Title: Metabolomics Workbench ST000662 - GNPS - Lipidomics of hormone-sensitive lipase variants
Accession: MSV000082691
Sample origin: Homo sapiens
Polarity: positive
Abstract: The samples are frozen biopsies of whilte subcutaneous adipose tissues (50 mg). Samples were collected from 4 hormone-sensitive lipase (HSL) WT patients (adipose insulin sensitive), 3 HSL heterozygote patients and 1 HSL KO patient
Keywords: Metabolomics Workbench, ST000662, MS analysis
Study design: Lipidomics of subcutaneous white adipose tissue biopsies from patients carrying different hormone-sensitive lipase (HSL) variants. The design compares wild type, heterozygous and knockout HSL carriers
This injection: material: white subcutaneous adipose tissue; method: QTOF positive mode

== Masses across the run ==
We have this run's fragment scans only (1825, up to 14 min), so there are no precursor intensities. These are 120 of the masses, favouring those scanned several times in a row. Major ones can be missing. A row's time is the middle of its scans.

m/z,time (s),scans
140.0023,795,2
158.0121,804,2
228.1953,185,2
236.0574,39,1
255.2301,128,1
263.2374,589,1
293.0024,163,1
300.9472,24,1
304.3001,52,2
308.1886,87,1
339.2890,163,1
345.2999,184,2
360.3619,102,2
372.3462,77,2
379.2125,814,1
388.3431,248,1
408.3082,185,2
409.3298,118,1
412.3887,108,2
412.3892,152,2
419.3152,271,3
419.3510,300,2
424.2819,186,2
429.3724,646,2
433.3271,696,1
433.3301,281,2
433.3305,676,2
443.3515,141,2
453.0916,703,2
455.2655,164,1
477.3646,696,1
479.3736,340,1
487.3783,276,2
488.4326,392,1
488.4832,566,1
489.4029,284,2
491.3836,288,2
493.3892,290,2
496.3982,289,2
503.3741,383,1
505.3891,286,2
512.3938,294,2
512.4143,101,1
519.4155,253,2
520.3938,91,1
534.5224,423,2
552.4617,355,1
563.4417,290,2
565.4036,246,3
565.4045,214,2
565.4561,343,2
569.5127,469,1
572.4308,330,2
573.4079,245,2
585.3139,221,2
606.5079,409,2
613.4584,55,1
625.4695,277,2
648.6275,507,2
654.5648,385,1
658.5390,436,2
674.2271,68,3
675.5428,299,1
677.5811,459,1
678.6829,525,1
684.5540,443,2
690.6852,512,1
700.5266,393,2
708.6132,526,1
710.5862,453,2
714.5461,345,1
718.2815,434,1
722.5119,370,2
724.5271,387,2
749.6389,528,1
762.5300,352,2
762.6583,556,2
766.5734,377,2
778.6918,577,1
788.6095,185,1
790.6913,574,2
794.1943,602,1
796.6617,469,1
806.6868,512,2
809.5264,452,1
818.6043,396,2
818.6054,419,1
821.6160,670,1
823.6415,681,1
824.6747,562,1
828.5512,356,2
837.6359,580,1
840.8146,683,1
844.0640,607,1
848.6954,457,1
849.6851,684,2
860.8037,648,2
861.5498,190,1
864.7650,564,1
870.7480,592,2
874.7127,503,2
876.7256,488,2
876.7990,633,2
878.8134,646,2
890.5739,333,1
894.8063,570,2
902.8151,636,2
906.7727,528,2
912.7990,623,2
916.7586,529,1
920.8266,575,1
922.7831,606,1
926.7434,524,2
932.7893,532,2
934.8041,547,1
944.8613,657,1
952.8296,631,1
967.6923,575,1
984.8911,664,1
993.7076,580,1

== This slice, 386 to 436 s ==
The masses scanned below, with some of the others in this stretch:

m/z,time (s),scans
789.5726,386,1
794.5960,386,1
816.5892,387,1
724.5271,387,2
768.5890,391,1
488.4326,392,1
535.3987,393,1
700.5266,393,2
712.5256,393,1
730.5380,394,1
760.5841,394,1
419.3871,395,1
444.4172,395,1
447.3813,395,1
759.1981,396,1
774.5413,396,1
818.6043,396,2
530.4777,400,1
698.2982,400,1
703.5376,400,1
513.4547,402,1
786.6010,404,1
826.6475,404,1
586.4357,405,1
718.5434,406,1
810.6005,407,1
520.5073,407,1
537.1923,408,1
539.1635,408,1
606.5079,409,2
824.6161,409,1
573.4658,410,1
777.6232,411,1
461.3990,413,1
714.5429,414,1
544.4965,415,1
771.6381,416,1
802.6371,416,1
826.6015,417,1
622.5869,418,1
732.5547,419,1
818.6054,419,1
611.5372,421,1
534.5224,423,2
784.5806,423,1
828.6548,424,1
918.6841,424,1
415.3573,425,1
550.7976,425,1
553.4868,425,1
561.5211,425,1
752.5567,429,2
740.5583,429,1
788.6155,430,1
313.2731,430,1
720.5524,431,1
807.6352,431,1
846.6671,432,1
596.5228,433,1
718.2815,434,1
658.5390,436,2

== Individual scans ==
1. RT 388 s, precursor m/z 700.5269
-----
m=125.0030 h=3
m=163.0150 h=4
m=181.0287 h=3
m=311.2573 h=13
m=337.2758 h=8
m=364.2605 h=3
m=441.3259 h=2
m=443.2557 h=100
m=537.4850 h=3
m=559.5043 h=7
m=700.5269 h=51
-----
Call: Ion formula C39H75NO7P+; adduct and structure open. This scan alone may not settle the call.
Peak assignments:
311.2573 = C19H35O3+
337.2758 = C21H37O3+
443.2557 = C23H40O6P+
700.5269 = C39H75NO7P+ (precursor)

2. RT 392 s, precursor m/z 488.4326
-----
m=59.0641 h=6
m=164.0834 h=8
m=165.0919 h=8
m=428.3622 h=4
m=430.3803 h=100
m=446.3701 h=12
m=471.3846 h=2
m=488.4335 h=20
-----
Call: Candidate ion formulas, none certain: C28H59ClN3O+, score 0.08.

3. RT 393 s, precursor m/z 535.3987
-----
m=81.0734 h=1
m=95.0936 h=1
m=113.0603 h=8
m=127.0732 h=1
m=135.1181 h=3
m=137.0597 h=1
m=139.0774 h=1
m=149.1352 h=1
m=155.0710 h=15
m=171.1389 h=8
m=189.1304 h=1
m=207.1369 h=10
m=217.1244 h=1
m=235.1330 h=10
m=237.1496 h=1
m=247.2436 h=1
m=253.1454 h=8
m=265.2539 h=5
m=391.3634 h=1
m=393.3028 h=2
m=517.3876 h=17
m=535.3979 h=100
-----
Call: Ion formula probably C32H55O6+.
Peak assignments:
113.0603 = C6H9O2+
135.1181 = C10H15+
137.0597 = C8H9O2+
155.0710 = C8H11O3+
171.1389 = C10H19O2+
207.1369 = C13H19O2+
235.1330 = C14H19O3+
237.1496 = C14H21O3+
247.2436 = C18H31+
253.1454 = C14H21O4+
265.2539 = C18H33O+
393.3028 = C24H41O4+
517.3876 = C32H53O5+ loss of H2O
535.3979 = C32H55O6+ (precursor)

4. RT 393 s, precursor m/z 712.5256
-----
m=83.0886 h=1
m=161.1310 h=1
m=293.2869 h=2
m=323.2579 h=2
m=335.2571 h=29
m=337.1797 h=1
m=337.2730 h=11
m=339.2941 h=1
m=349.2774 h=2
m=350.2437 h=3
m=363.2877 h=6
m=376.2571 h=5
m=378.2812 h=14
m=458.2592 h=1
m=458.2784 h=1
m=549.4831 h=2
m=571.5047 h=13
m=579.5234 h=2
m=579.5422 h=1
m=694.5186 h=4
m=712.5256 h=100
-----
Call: Ion C40H75NO7P+, likely [M+H]+ of C40H74NO7P; structure open. Class: Glycerophospholipids.
Peak assignments:
323.2579 = C20H35O3+
335.2571 = C21H35O3+
337.2730 = C21H37O3+
350.2437 = C17H37NO4P+
363.2877 = C23H39O3+
378.2812 = C26H36NO+
694.5186 = C40H73NO6P+ loss of H2O
712.5256 = C40H75NO7P+ (precursor)

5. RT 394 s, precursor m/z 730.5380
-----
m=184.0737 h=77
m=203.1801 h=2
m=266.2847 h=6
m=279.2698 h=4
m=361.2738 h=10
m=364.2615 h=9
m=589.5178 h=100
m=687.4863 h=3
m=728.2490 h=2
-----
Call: Ion formula C40H77NO8P+; adduct and structure open. Class: Glycerophospholipids.
Peak assignments:
184.0737 = C5H15NO4P+
266.2847 = C18H36N+
279.2698 = C19H35O+
361.2738 = C23H37O3+
364.2615 = C18H39NO4P+
589.5178 = C38H69O4+

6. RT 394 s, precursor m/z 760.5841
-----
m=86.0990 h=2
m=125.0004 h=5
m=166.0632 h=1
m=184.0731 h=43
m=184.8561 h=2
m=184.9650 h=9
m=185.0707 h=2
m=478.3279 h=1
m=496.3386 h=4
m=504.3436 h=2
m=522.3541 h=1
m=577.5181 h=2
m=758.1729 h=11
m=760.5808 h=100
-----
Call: Lipid: PC 34:1 (C42H82NO8P, [M+H]+). Only the total of carbons and double bonds is known.
Peak assignments:
125.0004 = C2H6O4P+
184.0731 = C5H15NO4P+
496.3386 = C24H51NO7P+
504.3436 = C26H51NO6P+
577.5181 = C37H69O4+
760.5808 = C42H83NO8P+ (precursor)

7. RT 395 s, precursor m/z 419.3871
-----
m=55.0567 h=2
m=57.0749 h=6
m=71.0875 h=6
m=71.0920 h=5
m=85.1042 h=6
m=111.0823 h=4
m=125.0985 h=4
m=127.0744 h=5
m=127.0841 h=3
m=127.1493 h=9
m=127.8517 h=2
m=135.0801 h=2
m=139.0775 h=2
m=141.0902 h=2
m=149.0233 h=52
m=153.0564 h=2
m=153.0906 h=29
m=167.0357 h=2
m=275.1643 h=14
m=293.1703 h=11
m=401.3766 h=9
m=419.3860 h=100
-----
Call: Mass differences fit H2O to 401.3766. Small ions: 127.1493 C9H19+.

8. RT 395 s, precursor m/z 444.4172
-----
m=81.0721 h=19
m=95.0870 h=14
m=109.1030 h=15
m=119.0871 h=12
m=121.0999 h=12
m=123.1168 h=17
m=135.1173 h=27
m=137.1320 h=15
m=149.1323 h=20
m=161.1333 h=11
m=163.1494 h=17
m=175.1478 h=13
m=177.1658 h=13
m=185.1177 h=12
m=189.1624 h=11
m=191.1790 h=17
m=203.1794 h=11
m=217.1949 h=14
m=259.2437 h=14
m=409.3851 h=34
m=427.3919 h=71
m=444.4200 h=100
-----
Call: Ion C30H54NO+, likely [M+NH4]+ of C30H50O; structure open.
Peak assignments:
123.1168 = C9H15+
135.1173 = C10H15+
137.1320 = C10H17+
149.1323 = C11H17+
161.1333 = C12H17+
163.1494 = C12H19+
175.1478 = C13H19+
191.1790 = C14H23+
203.1794 = C15H23+
217.1949 = C16H25+
259.2437 = C19H31+
409.3851 = C30H49+ loss of H2O + NH3
427.3919 = C30H51O+ loss of NH3
444.4200 = C30H54NO+ (precursor)

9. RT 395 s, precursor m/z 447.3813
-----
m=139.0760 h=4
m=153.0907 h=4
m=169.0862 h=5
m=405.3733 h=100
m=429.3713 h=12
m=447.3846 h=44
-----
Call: Ion formula C29H51O3+; adduct and structure open.
Peak assignments:
153.0907 = C9H13O2+
169.0862 = C9H13O3+
405.3733 = C27H49O2+ loss of C2H2O
429.3713 = C29H49O2+ loss of H2O
447.3846 = C29H51O3+ (precursor)

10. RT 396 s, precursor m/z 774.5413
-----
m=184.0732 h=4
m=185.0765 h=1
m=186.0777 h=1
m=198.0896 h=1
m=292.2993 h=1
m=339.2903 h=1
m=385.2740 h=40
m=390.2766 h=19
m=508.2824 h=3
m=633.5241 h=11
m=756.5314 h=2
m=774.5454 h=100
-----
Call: Ion formula C45H77NO7P+; adduct and structure open. Class: Glycerophospholipids.
Peak assignments:
184.0732 = C5H15NO4P+
390.2766 = C20H41NO4P+
508.2824 = C27H43NO6P+
633.5241 = C43H69O3+
774.5454 = C45H77NO7P+ (precursor)

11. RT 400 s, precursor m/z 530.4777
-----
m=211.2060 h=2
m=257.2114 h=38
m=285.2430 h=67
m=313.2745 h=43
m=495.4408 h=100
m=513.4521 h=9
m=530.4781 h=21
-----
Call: diacylglycerol; DG 28:0; C31H60O5; [M+NH4]+.
Peak assignments:
257.2114 = C15H29O3+
285.2430 = C17H33O3+
313.2745 = C19H37O3+
495.4408 = C31H59O4+ loss of H2O + NH3
513.4521 = C31H61O5+ loss of NH3
530.4781 = C31H64NO5+ (precursor)

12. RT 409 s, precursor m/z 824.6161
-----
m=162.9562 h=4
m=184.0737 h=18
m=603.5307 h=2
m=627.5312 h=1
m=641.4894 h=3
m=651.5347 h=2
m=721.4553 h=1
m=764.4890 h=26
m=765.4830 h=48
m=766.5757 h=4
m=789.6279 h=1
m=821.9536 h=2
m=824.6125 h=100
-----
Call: Ion formula probably C47H87NO8P+.

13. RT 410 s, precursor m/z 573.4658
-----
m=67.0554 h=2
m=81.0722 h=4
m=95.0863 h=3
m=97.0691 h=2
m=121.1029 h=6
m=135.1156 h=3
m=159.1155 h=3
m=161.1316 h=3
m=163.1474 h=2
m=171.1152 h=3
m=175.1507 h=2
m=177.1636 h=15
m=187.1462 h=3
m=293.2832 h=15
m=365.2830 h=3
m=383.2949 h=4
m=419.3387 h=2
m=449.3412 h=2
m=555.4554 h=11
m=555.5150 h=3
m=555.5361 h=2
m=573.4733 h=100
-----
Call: Mass differences fit H2O to 555.4554. Small ions: 95.0863 C7H11+, 67.0554 C5H7+.

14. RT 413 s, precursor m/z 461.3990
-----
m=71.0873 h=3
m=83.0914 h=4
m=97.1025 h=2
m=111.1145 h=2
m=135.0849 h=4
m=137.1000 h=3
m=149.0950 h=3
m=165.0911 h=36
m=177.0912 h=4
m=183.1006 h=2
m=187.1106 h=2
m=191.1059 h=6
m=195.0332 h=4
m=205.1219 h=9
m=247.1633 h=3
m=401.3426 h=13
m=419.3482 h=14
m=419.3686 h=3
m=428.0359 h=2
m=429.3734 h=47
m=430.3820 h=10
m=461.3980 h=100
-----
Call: Ion C30H53O3+, likely [M+H]+ of C30H52O3; structure open. Class: Prenol lipids.
Structure candidates for C30H52O3 [M+H]+, most likely first:
COC1Cc2c(C)c(O)c(C)c(C)c2OC1(C)CCCC(C)CCCC(C)CCCC(C)C, p=0.25
COCc1c(C)c(C)c(O)c2c1OC(C)(CCCC(C)CCCC(C)CCCC(C)C)CC2, p=0.09
COC12OC(C)(CCCC(C)CCCC(C)CCCC(C)C)CCC1=C(C)C(=O)C(C)=C2C, p=0.06
something else, p=0.60
Peak assignments:
165.0911 = C10H13O2+
177.0912 = C11H13O2+
183.1006 = C10H15O3+
191.1059 = C12H15O2+
205.1219 = C13H17O2+
401.3426 = C27H45O2+ loss of C3H8O
429.3734 = C29H49O2+ loss of CH4O
430.3820 = C29H50O2+•
461.3980 = C30H53O3+ (precursor)

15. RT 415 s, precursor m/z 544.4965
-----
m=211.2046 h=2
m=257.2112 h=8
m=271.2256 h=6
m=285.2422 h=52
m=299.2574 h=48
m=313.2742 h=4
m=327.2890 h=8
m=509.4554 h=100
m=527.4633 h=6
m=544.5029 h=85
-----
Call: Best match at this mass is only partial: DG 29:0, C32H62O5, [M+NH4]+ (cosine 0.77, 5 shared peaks).

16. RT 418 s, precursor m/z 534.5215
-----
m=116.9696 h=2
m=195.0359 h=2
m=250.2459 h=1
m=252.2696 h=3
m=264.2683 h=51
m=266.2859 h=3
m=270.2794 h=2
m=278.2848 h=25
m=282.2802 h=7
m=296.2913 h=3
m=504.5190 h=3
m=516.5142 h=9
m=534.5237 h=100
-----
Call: Ion formula C35H68NO2+; adduct and structure open. Class: Sphingolipids.
Peak assignments:
252.2696 = C17H34N+
264.2683 = C18H34N+
266.2859 = C18H36N+
270.2794 = C17H36NO+
278.2848 = C19H36N+
282.2802 = C18H36NO+
516.5142 = C35H66NO+ loss of H2O
534.5237 = C35H68NO2+ (precursor)

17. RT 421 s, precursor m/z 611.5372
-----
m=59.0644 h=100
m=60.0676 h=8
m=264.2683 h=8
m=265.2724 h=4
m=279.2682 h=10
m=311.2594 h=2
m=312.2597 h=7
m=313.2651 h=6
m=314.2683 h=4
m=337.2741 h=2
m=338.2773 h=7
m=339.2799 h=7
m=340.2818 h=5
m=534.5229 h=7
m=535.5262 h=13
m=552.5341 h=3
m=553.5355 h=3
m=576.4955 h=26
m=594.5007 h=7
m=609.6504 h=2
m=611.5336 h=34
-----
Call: Ion formula probably C36H71N2O5+. Another ion of the same compound would help confirm this.

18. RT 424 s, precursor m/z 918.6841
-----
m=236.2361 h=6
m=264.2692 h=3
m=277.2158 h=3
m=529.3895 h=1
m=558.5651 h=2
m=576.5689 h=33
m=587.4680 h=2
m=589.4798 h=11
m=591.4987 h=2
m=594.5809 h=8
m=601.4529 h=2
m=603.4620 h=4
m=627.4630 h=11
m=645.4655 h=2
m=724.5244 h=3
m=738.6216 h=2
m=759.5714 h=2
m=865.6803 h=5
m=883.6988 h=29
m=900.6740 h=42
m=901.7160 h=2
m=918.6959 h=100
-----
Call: Ion C50H96NO13+, likely [M+H]+ of C50H95NO13; structure open. Class: Sphingolipids.
Peak assignments:
236.2361 = C16H30N+
264.2692 = C18H34N+
277.2158 = C18H29O2+
558.5651 = C38H72NO+
576.5689 = C38H74NO2+
591.4987 = C37H67O5+
594.5809 = C38H76NO3+
724.5244 = C37H74NO12+
738.6216 = C44H84NO7+
900.6740 = C50H94NO12+ loss of H2O
918.6959 = C50H96NO13+ (precursor)

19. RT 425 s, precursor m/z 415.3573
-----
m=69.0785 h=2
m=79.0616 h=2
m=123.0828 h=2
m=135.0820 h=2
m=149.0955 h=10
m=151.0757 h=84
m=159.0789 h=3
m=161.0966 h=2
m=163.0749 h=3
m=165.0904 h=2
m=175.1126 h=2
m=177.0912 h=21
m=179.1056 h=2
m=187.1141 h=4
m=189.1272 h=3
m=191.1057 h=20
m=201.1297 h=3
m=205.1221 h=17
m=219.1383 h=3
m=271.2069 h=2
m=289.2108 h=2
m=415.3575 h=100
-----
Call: Ion formula C28H47O2+; adduct and structure open.
Structure candidates for C28H46O2 [M+H]+, most likely first:
CC(C)=CCCC(C)CCCC(C)CCCC1(C)CCc2cc(O)c(C)c(C)c2O1, p=0.08
CC(C)=CCCC(C)CCCC(C)CCCC1(C)CCc2c(C)c(O)cc(C)c2O1, p=0.07
something else, p=0.85
Peak assignments:
149.0955 = C10H13O+
151.0757 = C9H11O2+
177.0912 = C11H13O2+
191.1057 = C12H15O2+
205.1221 = C13H17O2+
415.3575 = C28H47O2+ (precursor)

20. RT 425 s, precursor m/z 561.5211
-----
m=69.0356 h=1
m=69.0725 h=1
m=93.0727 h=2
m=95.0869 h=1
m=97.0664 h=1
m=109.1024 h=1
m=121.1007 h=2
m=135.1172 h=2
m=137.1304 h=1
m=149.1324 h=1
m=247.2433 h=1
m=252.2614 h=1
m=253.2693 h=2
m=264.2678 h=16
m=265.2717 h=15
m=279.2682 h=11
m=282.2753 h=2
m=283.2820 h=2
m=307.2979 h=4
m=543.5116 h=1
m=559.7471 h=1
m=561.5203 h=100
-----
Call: Small ions: 149.1324 C11H17+, 135.1172 C10H15+, 121.1007 C9H13+, 109.1024 C8H13+.

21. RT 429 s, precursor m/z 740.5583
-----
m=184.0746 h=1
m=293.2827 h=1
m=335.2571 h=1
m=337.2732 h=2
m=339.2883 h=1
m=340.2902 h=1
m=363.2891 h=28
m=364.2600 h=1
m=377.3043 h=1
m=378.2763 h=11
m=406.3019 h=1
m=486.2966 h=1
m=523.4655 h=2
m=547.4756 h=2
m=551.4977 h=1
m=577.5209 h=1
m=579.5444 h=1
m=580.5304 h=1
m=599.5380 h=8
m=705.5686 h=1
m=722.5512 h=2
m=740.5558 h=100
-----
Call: Ion C42H79NO7P+, likely [M+H]+ of C42H78NO7P; structure open. Class: Glycerophospholipids.
Peak assignments:
335.2571 = C21H35O3+
337.2732 = C21H37O3+
363.2891 = C23H39O3+
377.3043 = C24H41O3+
378.2763 = C19H41NO4P+
486.2966 = C25H45NO6P+
547.4756 = C35H63O4+
599.5380 = C40H71O3+
722.5512 = C42H77NO6P+ loss of H2O
740.5558 = C42H79NO7P+ (precursor)

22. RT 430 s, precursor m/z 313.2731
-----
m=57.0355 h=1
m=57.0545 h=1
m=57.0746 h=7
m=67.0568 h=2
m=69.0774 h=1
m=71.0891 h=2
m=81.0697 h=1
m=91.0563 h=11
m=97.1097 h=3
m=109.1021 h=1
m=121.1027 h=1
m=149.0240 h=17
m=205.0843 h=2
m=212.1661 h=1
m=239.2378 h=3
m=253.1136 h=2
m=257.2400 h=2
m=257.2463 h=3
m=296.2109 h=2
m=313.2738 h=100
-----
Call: Ion formula probably C19H37O3+. This spectrum alone may not be enough to confirm it.

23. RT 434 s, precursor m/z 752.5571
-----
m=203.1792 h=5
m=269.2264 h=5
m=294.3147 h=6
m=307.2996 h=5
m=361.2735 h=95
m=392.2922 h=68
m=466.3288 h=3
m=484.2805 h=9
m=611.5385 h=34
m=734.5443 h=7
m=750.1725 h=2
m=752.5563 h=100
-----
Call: [M+H]+ of PE O-38:5, C43H78NO7P.
Peak assignments:
203.1792 = C15H23+
269.2264 = C20H29+
294.3147 = C20H40N+
307.2996 = C21H39O+
361.2735 = C23H37O3+
392.2922 = C20H43NO4P+
484.2805 = C25H43NO6P+
611.5385 = C41H71O3+
752.5563 = C43H79NO7P+ (precursor)

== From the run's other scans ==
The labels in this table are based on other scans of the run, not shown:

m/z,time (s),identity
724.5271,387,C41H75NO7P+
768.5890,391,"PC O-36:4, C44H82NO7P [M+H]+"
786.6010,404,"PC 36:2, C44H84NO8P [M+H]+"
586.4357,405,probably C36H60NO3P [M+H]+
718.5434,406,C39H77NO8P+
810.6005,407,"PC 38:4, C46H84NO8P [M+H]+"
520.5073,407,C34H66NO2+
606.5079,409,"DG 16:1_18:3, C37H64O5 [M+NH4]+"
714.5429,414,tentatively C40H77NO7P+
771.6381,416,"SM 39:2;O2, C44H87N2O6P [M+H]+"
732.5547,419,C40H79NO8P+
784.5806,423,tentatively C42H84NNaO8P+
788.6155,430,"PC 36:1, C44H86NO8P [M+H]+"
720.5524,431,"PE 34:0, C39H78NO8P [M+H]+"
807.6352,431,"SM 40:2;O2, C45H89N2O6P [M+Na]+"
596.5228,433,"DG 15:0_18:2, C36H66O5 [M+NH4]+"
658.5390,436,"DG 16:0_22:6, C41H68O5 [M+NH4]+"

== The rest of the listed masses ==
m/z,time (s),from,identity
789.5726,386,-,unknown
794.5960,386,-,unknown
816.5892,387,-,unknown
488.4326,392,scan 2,unknown
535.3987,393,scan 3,tentatively C32H55O6+
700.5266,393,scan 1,probably C39H75NO7P+
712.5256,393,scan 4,probably C40H74NO7P [M+H]+
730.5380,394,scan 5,C40H77NO8P+
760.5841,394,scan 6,"PC 34:1, C42H82NO8P [M+H]+"
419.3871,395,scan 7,unknown
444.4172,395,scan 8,probably C30H50O [M+NH4]+
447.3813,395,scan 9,C29H51O3+
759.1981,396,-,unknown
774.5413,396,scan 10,C45H77NO7P+
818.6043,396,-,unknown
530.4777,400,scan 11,"DG 28:0, C31H60O5 [M+NH4]+"
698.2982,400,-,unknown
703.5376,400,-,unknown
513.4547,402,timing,probably [M+H]+ of the molecule that gives 530.4777 (DG 28:0)
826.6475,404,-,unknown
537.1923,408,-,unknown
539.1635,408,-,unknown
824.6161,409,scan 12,tentatively C47H87NO8P+
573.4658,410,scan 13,unknown
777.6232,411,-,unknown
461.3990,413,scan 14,probably C30H52O3 [M+H]+
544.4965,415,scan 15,unknown
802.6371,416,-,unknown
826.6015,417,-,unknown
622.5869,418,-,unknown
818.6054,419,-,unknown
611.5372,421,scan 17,tentatively C36H71N2O5+
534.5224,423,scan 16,C35H68NO2+
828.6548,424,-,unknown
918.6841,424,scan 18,probably C50H95NO13 [M+H]+
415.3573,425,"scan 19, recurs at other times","C28H47O2+ (perhaps background, or a peak's tail)"
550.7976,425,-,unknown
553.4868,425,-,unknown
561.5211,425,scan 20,unknown
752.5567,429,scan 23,"PE O-38:5, C43H78NO7P [M+H]+"
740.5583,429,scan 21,probably C42H78NO7P [M+H]+
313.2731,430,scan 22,tentatively C19H37O3+
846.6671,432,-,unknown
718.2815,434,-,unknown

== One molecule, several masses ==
- At 400 s, 2 masses probably come from one molecule, DG 28:0 (C31H60O5): 530.4777 [M+NH4]+ and 513.4547 [M+H]+.